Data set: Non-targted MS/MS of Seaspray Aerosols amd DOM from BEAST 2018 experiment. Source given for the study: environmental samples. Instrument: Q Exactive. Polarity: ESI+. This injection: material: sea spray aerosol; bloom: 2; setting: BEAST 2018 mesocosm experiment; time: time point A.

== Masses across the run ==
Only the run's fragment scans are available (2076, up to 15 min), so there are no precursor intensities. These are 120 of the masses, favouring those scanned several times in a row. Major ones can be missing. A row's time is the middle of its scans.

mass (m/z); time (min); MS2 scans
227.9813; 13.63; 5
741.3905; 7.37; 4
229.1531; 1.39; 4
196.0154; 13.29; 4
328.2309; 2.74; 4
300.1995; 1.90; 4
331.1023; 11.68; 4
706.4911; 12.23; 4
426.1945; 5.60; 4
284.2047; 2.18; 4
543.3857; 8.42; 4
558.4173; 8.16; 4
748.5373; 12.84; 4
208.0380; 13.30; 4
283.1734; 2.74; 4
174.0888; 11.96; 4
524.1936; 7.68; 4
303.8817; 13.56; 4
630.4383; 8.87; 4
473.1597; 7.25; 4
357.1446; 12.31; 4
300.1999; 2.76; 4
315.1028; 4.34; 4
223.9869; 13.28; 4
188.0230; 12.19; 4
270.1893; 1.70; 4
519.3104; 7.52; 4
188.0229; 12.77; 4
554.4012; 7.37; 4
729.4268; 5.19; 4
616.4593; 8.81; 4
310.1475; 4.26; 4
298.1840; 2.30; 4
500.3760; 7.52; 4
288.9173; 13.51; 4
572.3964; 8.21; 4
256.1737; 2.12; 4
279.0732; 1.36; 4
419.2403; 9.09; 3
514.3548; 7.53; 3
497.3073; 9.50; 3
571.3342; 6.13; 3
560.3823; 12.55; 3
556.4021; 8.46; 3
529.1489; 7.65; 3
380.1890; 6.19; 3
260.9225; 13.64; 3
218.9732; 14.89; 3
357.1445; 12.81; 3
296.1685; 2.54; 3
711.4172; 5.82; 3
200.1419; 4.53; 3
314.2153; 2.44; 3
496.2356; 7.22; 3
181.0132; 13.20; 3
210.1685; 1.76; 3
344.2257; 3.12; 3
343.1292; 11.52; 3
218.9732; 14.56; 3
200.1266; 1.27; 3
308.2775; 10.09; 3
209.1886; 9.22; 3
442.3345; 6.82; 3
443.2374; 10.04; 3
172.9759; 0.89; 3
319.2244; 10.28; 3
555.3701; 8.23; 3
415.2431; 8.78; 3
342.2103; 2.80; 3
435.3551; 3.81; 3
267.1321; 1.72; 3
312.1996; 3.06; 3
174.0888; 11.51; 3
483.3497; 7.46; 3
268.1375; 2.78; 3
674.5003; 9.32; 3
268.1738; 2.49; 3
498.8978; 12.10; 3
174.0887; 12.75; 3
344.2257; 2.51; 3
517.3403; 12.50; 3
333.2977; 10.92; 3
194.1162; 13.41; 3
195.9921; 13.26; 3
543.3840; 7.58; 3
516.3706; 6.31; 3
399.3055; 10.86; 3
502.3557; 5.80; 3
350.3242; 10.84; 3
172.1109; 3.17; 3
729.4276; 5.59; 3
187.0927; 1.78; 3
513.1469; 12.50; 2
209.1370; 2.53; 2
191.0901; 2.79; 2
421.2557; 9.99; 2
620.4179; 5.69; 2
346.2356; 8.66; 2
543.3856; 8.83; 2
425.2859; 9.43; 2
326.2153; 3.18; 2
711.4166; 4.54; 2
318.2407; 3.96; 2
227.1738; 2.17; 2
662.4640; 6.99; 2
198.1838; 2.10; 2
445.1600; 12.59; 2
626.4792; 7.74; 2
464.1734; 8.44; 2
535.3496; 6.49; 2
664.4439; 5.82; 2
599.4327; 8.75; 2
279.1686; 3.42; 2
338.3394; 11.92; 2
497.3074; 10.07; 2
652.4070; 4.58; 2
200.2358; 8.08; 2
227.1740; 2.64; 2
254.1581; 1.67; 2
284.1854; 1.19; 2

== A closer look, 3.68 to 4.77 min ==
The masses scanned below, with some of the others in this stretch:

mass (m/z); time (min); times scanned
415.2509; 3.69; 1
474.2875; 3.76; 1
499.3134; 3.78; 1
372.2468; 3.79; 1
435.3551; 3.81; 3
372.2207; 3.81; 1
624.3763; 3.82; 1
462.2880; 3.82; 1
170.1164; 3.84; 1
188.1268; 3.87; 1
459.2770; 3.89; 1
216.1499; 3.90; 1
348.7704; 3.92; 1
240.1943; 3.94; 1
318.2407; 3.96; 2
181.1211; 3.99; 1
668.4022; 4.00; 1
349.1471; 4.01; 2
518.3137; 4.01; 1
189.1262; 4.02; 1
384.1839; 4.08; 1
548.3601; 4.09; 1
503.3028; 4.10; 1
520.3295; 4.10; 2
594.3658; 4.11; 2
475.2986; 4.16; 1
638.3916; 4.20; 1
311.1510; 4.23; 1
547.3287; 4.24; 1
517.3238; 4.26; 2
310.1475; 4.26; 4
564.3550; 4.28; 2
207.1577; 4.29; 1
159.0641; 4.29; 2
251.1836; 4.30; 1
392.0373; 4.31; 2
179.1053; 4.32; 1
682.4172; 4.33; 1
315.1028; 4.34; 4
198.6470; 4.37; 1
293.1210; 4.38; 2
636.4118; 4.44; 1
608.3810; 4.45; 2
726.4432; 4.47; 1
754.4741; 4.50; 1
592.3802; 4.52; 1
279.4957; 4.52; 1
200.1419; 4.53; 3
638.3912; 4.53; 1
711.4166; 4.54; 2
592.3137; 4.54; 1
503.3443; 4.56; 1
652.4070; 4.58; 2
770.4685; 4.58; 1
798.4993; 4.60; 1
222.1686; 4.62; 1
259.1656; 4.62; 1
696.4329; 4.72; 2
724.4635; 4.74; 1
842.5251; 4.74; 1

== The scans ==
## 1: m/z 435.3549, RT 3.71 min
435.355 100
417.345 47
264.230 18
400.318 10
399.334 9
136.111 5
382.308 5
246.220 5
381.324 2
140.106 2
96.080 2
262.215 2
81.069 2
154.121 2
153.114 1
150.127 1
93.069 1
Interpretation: Ion C26H47N2O3+, likely [M+H]+ of C26H46N2O3; structure open. Confidence 0.87.
Peak assignments: 96.080: C6H10N+ | 136.111: C9H14N+ | 140.106: C8H14NO+ | 246.220: C17H28N+ | 264.230: C17H30NO+ | 381.324: C26H41N2+ loss of 3 H2O | 382.308: C26H40NO+ loss of 2 H2O + NH3 | 399.334: C26H43N2O+ loss of 2 H2O | 400.318: C26H42NO2+ loss of H2O + NH3 | 417.345: C26H45N2O2+ loss of H2O | 435.355: precursor
Ranked candidates for C26H46N2O3 [M+H]+: NCCC1CC(O)CCC1C=CC1CC(O)CC(C=CC2CCC(O)CC2CCN)C1 0.16 | OC12CCCCC3CCN4CCCC(CCCCCCC5CCN(CCC1)C2O5)C4O3 (in silico) 0.03 | something else 0.81

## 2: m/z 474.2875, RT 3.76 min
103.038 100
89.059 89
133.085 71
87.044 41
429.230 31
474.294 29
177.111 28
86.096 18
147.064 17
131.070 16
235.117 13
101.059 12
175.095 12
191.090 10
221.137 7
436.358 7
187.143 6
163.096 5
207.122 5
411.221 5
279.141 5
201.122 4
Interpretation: Ion C20H44NO11+, likely [M+NH4]+ of C20H40O11; structure open. Confidence 0.96.
Peak assignments: 87.044: C4H7O2+ | 89.059: C4H9O2+ | 101.059: C5H9O2+ | 103.038: C4H7O3+ | 131.070: C6H11O3+ | 133.085: C6H13O3+ | 147.064: C6H11O4+ | 163.096: C7H15O4+ | 175.095: C8H15O4+ | 177.111: C8H17O4+ | 191.090: C8H15O5+ | 207.122: C9H19O5+ | 221.137: C10H21O5+ | 235.117: C10H19O6+ | 429.230: C18H37O11+ loss of C2H7N
Ranked candidates for C20H40O11 [M+NH4]+: CCOC(=O)COCCOCCOCCOCCOCCOCCOCCOCCO (in silico) 0.19 | something else 0.81

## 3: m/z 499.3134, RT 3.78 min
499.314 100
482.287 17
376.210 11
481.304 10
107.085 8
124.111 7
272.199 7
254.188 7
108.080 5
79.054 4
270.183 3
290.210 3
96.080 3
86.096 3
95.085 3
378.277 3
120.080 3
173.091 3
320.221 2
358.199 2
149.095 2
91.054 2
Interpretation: The ion is C29H43N2O5+. Confidence 0.99.
Peak assignments: 79.054: C6H7+ | 86.096: C5H12N+ | 91.054: C7H7+ | 95.085: C7H11+ | 96.080: C6H10N+ | 107.085: C8H11+ | 108.080: C7H10N+ | 120.080: C8H10N+ | 124.111: C8H14N+ | 149.095: C10H13O+ | 173.091: C7H13N2O3+ | 254.188: C18H24N+ | 270.183: C18H24NO+ | 272.199: C18H26NO+ | 290.210: C18H28NO2+ | 358.199: C21H28NO4+ | 376.210: C21H30NO5+ | 378.277: C26H36NO+ | 481.304: C29H41N2O4+ loss of H2O | 482.287: C29H40NO5+ loss of NH3 | 499.314: precursor

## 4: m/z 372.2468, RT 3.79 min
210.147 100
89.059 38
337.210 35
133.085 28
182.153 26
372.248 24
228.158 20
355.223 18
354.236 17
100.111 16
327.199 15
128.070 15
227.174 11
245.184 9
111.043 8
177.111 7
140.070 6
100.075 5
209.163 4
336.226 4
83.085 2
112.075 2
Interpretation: Ion C18H34N3O5+, likely [M+H]+ of C18H33N3O5; structure open. Confidence 0.78. Likely class: Fatty Acyls.
Peak assignments: 100.075: C5H10NO+ | 100.111: C6H14N+ | 111.043: C6H7O2+ | 128.070: C6H10NO2+ | 140.070: C7H10NO2+ | 182.153: C11H20NO+ | 209.163: C12H21N2O+ | 210.147: C12H20NO2+ | 227.174: C12H23N2O2+ | 228.158: C12H22NO3+ | 245.184: C12H25N2O3+ | 337.210: C18H29N2O4+ loss of H2O + NH3 | 354.236: C18H32N3O4+ loss of H2O | 372.248: precursor
Ranked candidates for C18H33N3O5 [M+H]+: NC(=O)CCCCC(=O)NCCCCCCNC(=O)CCCCC(=O)O (in silico) 0.12 | something else 0.88

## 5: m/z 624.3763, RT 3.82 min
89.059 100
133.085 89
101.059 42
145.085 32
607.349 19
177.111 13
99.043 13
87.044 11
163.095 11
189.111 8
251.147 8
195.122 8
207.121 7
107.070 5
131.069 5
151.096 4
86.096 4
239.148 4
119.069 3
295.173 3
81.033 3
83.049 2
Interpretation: Ion C26H58NO15+, likely [M+NH4]+ of C26H54O15; structure open. Confidence 0.96.
Peak assignments: 87.044: C4H7O2+ | 89.059: C4H9O2+ | 99.043: C5H7O2+ | 101.059: C5H9O2+ | 107.070: C4H11O3+ | 131.069: C6H11O3+ | 133.085: C6H13O3+ | 145.085: C7H13O3+ | 151.096: C6H15O4+ | 163.095: C7H15O4+ | 177.111: C8H17O4+ | 189.111: C9H17O4+ | 195.122: C8H19O5+ | 207.121: C9H19O5+ | 251.147: C11H23O6+ | 607.349: C26H55O15+ loss of NH3

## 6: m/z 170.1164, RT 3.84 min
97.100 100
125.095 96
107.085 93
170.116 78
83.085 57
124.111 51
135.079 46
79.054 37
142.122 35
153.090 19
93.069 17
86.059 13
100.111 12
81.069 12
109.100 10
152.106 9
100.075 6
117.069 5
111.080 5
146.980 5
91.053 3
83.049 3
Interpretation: The ion is C9H16NO2+. Confidence 1.00.
Peak assignments: 79.054: C6H7+ loss of C3H9NO2 | 81.069: C6H9+ loss of C3H7NO2 | 83.085: C6H11+ loss of C3H5NO2 | 86.059: C4H8NO+ loss of C5H8O | 93.069: C7H9+ loss of C2H7NO2 | 97.100: C7H13+ loss of C2H3NO2 | 100.075: C5H10NO+ loss of C4H6O | 100.111: C6H14N+ loss of C3H2O2 | 107.085: C8H11+ loss of CH5NO2 | 109.100: C8H13+ loss of CH3NO2 | 111.080: C7H11O+ loss of C2H5NO | 117.069: C9H9+ loss of 2 H2O + NH3 | 124.111: C8H14N+ loss of CH2O2 | 125.095: C8H13O+ loss of CH3NO | 135.079: C9H11O+ loss of H2O + NH3 | 142.122: C8H16NO+ loss of CO | 152.106: C9H14NO+ loss of H2O | 153.090: C9H13O2+ loss of NH3 | 170.116: precursor

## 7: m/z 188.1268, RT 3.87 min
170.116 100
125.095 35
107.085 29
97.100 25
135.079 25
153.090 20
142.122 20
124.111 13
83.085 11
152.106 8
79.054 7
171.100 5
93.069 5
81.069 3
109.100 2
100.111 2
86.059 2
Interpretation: Tentatively 9-amino-9-oxononanoic acid, NC(=O)CCCCCCCC(=O)O (C9H17NO3, [M+H]+). Confidence 0.53. Likely class: Fatty Acyls.
Peak assignments: 79.054: C6H7+ | 83.085: C6H11+ | 93.069: C7H9+ | 97.100: C7H13+ loss of C2H5NO3 | 107.085: C8H11+ | 124.111: C8H14N+ loss of CH2O2 + H2O | 125.095: C8H13O+ loss of CH5NO2 | 135.079: C9H11O+ loss of 2 H2O + NH3 | 142.122: C8H16NO+ loss of CH2O2 | 152.106: C9H14NO+ loss of 2 H2O | 153.090: C9H13O2+ loss of H2O + NH3 | 170.116: C9H16NO2+ loss of H2O | 171.100: C9H15O3+ loss of NH3
Ranked candidates for C9H17NO3 [M+H]+: 9-amino-9-oxononanoic acid, NC(=O)CCCCCCCC(=O)O 0.53 | 8-amino-7-oxononanoic acid, CC(N)C(=O)CCCCCC(=O)O 0.07 | 8-amino-2-methyl-8-oxooctanoic acid, CC(CCCCCC(N)=O)C(=O)O 0.05 | something else 0.35

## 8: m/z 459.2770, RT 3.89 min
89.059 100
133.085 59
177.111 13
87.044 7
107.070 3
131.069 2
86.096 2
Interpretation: C20H42O11, seen as [M+H]+; assigned to decaethylene glycol, OCCOCCOCCOCCOCCOCCOCCOCCOCCOCCO. Confidence 0.92. Likely class: Organooxygen compounds.
Peak assignments: 87.044: C4H7O2+ | 89.059: C4H9O2+ (piece *CCOCCO) | 133.085: C6H13O3+ (piece *CCOCCOCCO) | 177.111: C8H17O4+ (piece *CCOCCOCCOCCO)
Ranked candidates for C20H42O11 [M+H]+: decaethylene glycol, OCCOCCOCCOCCOCCOCCOCCOCCOCCOCCO 0.92 | something else 0.08

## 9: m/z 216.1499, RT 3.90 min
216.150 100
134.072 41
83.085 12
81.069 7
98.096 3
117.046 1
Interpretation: Ion C12H23ClN+, likely [M+H]+ of C12H22ClN; structure open. Confidence 0.99.
Peak assignments: 81.069: C6H9+ | 83.085: C6H11+ | 98.096: C6H12N+ | 134.072: C6H13ClN+ loss of C6H10 | 216.150: precursor
Ranked candidates for C12H22ClN [M+H]+: 2-chloro-N-cyclohexylcyclohexan-1-amine, ClC1CCCCC1NC1CCCCC1 0.36 | 4-chloro-N-cyclohexylcyclohexan-1-amine, ClC1CCC(NC2CCCCC2)CC1 0.06 | N-[(3-chlorocyclopentyl)methyl]cyclohexanamine, ClC1CCC(CNC2CCCCC2)C1 0.05 | N-[(2-chlorocyclopentyl)methyl]cyclohexanamine, ClC1CCCC1CNC1CCCCC1 0.04 | something else 0.49

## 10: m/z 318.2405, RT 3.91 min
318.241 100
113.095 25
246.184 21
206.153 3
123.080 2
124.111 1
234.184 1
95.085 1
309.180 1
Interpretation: Ion C20H32NO2+, likely [M+H]+ of C20H31NO2; structure open. Confidence 0.81.
Peak assignments: 113.095: C7H13O+ | 123.080: C8H11O+ | 124.111: C8H14N+ | 206.153: C13H20NO+ | 246.184: C16H24NO+ loss of C4H8O | 318.241: precursor

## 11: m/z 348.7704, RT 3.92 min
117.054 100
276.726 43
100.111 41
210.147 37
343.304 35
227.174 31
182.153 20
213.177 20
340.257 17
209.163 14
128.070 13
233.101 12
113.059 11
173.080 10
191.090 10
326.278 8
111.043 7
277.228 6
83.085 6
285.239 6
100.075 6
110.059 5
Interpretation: Small ions: 128.070 C6H10NO2+, 117.054 C5H9O3+, 113.059 C6H9O2+, 111.043 C6H7O2+, 100.111 C6H14N+, 100.075 C5H10NO+, 83.085 C6H11+. Formula: undetermined. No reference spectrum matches.

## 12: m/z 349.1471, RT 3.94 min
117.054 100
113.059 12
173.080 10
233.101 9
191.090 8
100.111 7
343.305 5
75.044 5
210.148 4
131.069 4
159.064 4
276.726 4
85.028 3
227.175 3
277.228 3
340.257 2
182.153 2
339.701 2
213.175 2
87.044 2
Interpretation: Tentative composition C15H25O9+. Confidence 0.85.
Peak assignments: 75.044: C3H7O2+ | 113.059: C6H9O2+ | 117.054: C5H9O3+ | 131.069: C6H11O3+ | 159.064: C7H11O4+ | 173.080: C8H13O4+ | 191.090: C8H15O5+ | 233.101: C10H17O6+
Ranked candidates: CC(=O)OCC(O)COCC(COCC(O)COC(C)=O)OC(C)=O as [M+H-H2O]+ 0.17 | O=C(O)CCCC1OC(CCCC(=O)O)OC(CCCC(=O)O)O1 as [M+H]+ 0.05 | something else 0.78

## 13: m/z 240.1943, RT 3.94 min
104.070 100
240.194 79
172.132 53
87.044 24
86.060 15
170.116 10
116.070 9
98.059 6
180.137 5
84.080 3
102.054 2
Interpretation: Ion C14H26NO2+, likely [M+H]+ of C14H25NO2; structure open. Confidence 0.92.
Peak assignments: 86.060: C4H8NO+ | 87.044: C4H7O2+ | 98.059: C5H8NO+ | 104.070: C4H10NO2+ | 116.070: C5H10NO2+ | 170.116: C9H16NO2+ loss of C5H10 | 172.132: C9H18NO2+ loss of C5H8 | 180.137: C11H18NO+ loss of C3H8O | 240.194: precursor
Ranked candidates for C14H25NO2 [M+H]+: CC(C)=CCN(CC=C(C)C)CCCC(=O)O (in silico) 0.11 | something else 0.89

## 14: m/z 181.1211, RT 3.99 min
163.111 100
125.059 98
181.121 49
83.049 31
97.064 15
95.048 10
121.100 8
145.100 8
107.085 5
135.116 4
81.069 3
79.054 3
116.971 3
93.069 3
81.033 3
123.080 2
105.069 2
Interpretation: Ion C11H17O2+, likely [M+H]+ of C11H16O2; structure open. Confidence 0.96.
Peak assignments: 83.049: C5H7O+ loss of C6H10O | 95.048: C6H7O+ loss of C5H10O | 97.064: C6H9O+ loss of C5H8O | 107.085: C8H11+ loss of C3H6O2 | 121.100: C9H13+ loss of C2H4O2 | 125.059: C7H9O2+ loss of C4H8 | 145.100: C11H13+ loss of 2 H2O | 163.111: C11H15O+ loss of H2O | 181.121: precursor
Ranked candidates for C11H16O2 [M+H]+: 3-methyl-1-(7-oxabicyclo[2.2.1]heptan-2-yl)but-2-en-1-one, CC(C)=CC(=O)C1CC2CCC1O2 0.10 | 2,2-dimethyl-5,6,7,8-tetrahydro-3H-chromen-4-one, CC1(C)CC(=O)C2=C(CCCC2)O1 0.06 | CC(C)=CC(=O)CC1CCCC1=O (in silico) 0.03 | something else 0.81

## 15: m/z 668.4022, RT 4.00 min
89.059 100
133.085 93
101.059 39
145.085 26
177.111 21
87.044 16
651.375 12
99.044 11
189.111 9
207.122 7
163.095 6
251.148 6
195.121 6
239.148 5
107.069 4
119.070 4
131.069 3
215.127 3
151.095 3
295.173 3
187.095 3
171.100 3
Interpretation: Ion C28H62NO16+, likely [M+NH4]+ of C28H58O16; structure open. Confidence 0.96.
Peak assignments: 87.044: C4H7O2+ | 89.059: C4H9O2+ | 99.044: C5H7O2+ | 101.059: C5H9O2+ | 133.085: C6H13O3+ | 145.085: C7H13O3+ | 163.095: C7H15O4+ | 177.111: C8H17O4+ | 189.111: C9H17O4+ | 195.121: C8H19O5+ | 207.122: C9H19O5+ | 239.148: C10H23O6+ | 251.148: C11H23O6+ | 651.375: C28H59O16+ loss of NH3

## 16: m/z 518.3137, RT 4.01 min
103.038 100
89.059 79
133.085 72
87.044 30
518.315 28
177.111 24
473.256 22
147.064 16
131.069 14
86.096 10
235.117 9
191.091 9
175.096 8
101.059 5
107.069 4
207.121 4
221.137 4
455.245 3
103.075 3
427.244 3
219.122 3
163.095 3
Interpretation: Ion C22H48NO12+, likely [M+NH4]+ of C22H44O12; structure open. Confidence 0.93. Likely class: Carboxylic acids and derivatives.
Peak assignments: 87.044: C4H7O2+ | 89.059: C4H9O2+ | 101.059: C5H9O2+ | 103.038: C4H7O3+ | 107.069: C4H11O3+ | 131.069: C6H11O3+ | 133.085: C6H13O3+ | 147.064: C6H11O4+ | 175.096: C8H15O4+ | 177.111: C8H17O4+ | 191.091: C8H15O5+ | 207.121: C9H19O5+ | 235.117: C10H19O6+ | 473.256: C20H41O12+ loss of C2H7N | 518.315: precursor
Ranked candidates for C22H44O12 [M+NH4]+: CCOC(=O)COCCOCCOCCOCCOCCOCCOCCOCCOCCO (in silico) 0.20 | COC(=O)CCOCCOCCOCCOCCOCCOCCOCCOCCOCCO 0.03 | something else 0.77

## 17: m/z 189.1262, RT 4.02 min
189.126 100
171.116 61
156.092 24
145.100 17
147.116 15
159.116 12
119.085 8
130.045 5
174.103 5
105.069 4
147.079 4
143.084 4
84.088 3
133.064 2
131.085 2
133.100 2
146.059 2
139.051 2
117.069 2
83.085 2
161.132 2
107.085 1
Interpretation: The ion is C13H17O+. Confidence 1.00.
Peak assignments: 105.069: C8H9+ loss of C5H8O | 119.085: C9H11+ loss of C4H6O | 133.064: C9H9O+ loss of C4H8 | 143.084: C11H11+ loss of C2H6O | 145.100: C11H13+ loss of C2H4O | 147.079: C10H11O+ loss of C3H6 | 147.116: C11H15+ loss of C2H2O | 156.092: C12H12+• | 159.116: C12H15+ loss of CH2O | 171.116: C13H15+ loss of H2O | 189.126: precursor

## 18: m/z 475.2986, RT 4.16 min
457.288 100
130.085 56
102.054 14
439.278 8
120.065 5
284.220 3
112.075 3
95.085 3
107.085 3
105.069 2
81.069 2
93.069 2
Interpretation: Tentative composition C23H43N2O8+. Confidence 0.64.
Peak assignments: 102.054: C4H8NO2+ | 120.065: C4H10NO3+ | 130.085: C6H12NO2+ | 439.278: C23H39N2O6+ loss of 2 H2O | 457.288: C23H41N2O7+ loss of H2O

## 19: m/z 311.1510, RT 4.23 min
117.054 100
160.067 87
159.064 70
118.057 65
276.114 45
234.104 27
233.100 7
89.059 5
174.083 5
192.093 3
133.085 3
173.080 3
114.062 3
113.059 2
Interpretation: The ion is C12H24NO8+. The selected precursor is its M+1 isotope peak.

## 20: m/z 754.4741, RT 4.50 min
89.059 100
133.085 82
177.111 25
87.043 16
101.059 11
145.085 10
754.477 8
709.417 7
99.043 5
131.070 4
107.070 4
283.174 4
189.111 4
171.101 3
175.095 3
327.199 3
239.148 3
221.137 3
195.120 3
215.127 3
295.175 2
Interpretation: Tentatively OCCCOCCOCCOCCOCCOCCOCCOCCOCCOCCOCCOCCOCCOCCOCCOCCO or a related isomer (C33H68O17, [M+NH4]+). Confidence 0.51.
Peak assignments: 87.043: C4H7O2+ | 89.059: C4H9O2+ | 99.043: C5H7O2+ | 101.059: C5H9O2+ | 107.070: C4H11O3+ | 131.070: C6H11O3+ | 133.085: C6H13O3+ | 145.085: C7H13O3+ | 177.111: C8H17O4+ | 283.174: C12H27O7+ | 709.417: C31H65O17+ loss of C2H7N | 754.477: precursor

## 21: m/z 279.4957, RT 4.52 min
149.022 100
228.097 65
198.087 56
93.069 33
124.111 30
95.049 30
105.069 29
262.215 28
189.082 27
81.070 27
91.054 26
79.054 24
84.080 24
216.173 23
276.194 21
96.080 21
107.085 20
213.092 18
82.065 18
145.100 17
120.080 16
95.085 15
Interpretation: Small ions: 79.054 C6H7+. Formula: undetermined. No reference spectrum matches.

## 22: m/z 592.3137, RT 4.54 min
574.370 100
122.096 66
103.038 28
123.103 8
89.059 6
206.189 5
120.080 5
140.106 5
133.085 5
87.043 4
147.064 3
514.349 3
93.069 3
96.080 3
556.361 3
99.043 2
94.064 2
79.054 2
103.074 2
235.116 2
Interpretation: Small ions: 122.096 C8H12N+, 120.080 C8H10N+, 103.038 C4H7O3+, 89.059 C4H9O2+. Formula: undetermined. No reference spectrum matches.

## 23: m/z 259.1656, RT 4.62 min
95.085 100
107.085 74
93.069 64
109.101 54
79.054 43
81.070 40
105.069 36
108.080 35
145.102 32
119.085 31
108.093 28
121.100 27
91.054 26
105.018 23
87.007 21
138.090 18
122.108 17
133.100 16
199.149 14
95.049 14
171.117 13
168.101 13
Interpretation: Small ions: 168.101 C9H14NO2+, 138.090 C8H12NO+, 133.100 C10H13+, 121.100 C9H13+, 119.085 C9H11+, 109.101 C8H13+, 108.080 C7H10N+, 107.085 C8H11+, 105.069 C8H9+, 105.018 C3H5O4+, 95.085 C7H11+, 95.049 C6H7O+, 93.069 C7H9+, 91.054 C7H7+, 87.007 C3H3O3+, 81.070 C6H9+, 79.054 C6H7+. Commonly read as 91.054 (benzyl or tropylium), though other structures fit. Formula: undetermined. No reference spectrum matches.

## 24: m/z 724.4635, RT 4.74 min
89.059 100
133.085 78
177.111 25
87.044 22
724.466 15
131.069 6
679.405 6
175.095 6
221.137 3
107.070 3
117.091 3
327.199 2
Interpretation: Tentative composition C32H70NO16+. Confidence 0.59.
Peak assignments: 87.044: C4H7O2+ | 89.059: C4H9O2+ | 131.069: C6H11O3+ | 133.085: C6H13O3+ | 175.095: C8H15O4+ | 177.111: C8H17O4+ | 679.405: C30H63O16+ loss of C2H7N | 724.466: precursor
Ranked candidates for C32H66O16 [M+NH4]+: OCCOCCOCCOCCOCCOCCOCCOCCCCOCCOCCOCCOCCOCCOCCOCCO (in silico) 0.11 | CCOCCOCCOCCOCCOCCOCCOCCOCCOCCOCCOCCOCCOCCOCCOCCO 0.04 | something else 0.85

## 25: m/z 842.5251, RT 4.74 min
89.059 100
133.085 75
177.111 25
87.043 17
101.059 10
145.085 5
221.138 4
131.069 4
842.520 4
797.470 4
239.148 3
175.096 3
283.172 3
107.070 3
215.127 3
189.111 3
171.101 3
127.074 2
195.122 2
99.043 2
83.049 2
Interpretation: Tentative composition C37H80NO19+. Confidence 0.54.
Peak assignments: 87.043: C4H7O2+ | 89.059: C4H9O2+ | 101.059: C5H9O2+ | 131.069: C6H11O3+ | 133.085: C6H13O3+ | 145.085: C7H13O3+ | 177.111: C8H17O4+ | 221.138: C10H21O5+ | 842.520: precursor

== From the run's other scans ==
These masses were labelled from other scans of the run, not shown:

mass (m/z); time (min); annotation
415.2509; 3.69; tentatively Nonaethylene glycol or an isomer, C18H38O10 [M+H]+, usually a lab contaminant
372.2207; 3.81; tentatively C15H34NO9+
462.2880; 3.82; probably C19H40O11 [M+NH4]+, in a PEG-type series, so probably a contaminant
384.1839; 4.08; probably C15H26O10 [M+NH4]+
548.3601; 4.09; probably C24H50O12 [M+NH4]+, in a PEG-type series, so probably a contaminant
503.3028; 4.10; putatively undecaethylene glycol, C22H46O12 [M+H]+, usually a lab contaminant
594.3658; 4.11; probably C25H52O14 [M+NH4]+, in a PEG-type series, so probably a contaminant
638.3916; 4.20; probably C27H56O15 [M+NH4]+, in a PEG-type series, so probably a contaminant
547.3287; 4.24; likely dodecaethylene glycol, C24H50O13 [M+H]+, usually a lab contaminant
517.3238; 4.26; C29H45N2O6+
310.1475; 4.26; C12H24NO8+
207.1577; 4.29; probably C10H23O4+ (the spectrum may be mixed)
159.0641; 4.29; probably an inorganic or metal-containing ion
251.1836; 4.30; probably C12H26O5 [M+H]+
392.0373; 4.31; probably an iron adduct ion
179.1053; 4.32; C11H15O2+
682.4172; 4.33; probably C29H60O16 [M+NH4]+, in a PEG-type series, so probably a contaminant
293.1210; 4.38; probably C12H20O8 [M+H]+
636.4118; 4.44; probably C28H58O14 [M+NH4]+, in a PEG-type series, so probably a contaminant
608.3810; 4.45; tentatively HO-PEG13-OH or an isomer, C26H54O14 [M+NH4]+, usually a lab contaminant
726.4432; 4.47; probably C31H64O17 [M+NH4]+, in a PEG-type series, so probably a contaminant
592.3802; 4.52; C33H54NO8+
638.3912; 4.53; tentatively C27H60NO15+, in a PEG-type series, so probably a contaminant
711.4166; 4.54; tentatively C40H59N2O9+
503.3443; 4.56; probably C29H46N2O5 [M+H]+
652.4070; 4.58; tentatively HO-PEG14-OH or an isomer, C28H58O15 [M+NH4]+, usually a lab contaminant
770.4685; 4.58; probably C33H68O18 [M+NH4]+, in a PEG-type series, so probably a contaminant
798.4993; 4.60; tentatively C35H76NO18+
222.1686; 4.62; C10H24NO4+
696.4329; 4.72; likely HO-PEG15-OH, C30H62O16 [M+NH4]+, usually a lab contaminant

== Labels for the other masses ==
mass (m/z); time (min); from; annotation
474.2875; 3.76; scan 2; probably C20H40O11 [M+NH4]+, in a PEG-type series, so probably a contaminant
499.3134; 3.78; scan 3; C29H43N2O5+
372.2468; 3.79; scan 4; probably C18H33N3O5 [M+H]+
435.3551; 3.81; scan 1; probably C26H46N2O3 [M+H]+
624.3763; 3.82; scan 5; probably C26H54O15 [M+NH4]+
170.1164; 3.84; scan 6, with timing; probably [M+H-H2O]+ of the molecule that gives 188.1268 (tentatively 9-amino-9-oxononanoic acid)
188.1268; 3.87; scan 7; tentatively 9-amino-9-oxononanoic acid, C9H17NO3 [M+H]+
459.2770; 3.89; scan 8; decaethylene glycol, C20H42O11 [M+H]+, usually a lab contaminant
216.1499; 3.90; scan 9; probably C12H22ClN [M+H]+
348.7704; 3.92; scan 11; unknown
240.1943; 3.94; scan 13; probably C14H25NO2 [M+H]+
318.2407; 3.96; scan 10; probably C20H31NO2 [M+H]+
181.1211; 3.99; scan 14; probably C11H16O2 [M+H]+
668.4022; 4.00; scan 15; probably C28H58O16 [M+NH4]+
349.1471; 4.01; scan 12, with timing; probably [M+H-H2O]+ of the molecule that gives 384.1839 (C15H26O10)
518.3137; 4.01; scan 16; probably C22H44O12 [M+NH4]+, in a PEG-type series, so probably a contaminant
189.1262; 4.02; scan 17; C13H17O+
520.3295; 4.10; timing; probably [M+NH4]+ of the molecule that gives 503.3028 (putatively undecaethylene glycol), usually a lab contaminant
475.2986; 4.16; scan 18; tentatively C23H43N2O8+
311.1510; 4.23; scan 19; perhaps an isotope peak of C12H24NO8+
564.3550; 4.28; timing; probably [M+NH4]+ of the molecule that gives 547.3287 (likely dodecaethylene glycol), usually a lab contaminant
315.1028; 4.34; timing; probably [M+Na]+ of the molecule that gives 293.1210 (C12H20O8)
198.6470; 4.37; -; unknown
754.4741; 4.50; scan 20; tentatively OCCCOCCOCCOCCOCCOCCOCCOCCOCCOCCOCCOCCOCCOCCOCCOCCO or an isomer, C33H68O17 [M+NH4]+, usually a lab contaminant
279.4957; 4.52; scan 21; unknown
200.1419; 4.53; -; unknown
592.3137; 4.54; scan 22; unknown
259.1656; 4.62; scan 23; unknown
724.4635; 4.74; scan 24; tentatively C32H70NO16+
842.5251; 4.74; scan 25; tentatively C37H80NO19+

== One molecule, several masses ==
- At 3.87 min, 2 masses probably come from one molecule, tentatively 9-amino-9-oxononanoic acid (C9H17NO3): 188.1268 [M+H]+ and 170.1164 [M+H-H2O]+.
- At 4.08 min, 2 masses probably come from one molecule, C15H26O10: 384.1839 [M+NH4]+ and 349.1471 [M+H-H2O]+.
- At 4.10 min, 2 masses probably come from one molecule, putatively undecaethylene glycol (C22H46O12), usually a lab contaminant: 503.3028 [M+H]+ and 520.3295 [M+NH4]+.
- At 4.24 min, 2 masses probably come from one molecule, likely dodecaethylene glycol (C24H50O13), usually a lab contaminant: 547.3287 [M+H]+ and 564.3550 [M+NH4]+.
- At 4.38 min, 2 masses probably come from one molecule, C12H20O8: 293.1210 [M+H]+ and 315.1028 [M+Na]+.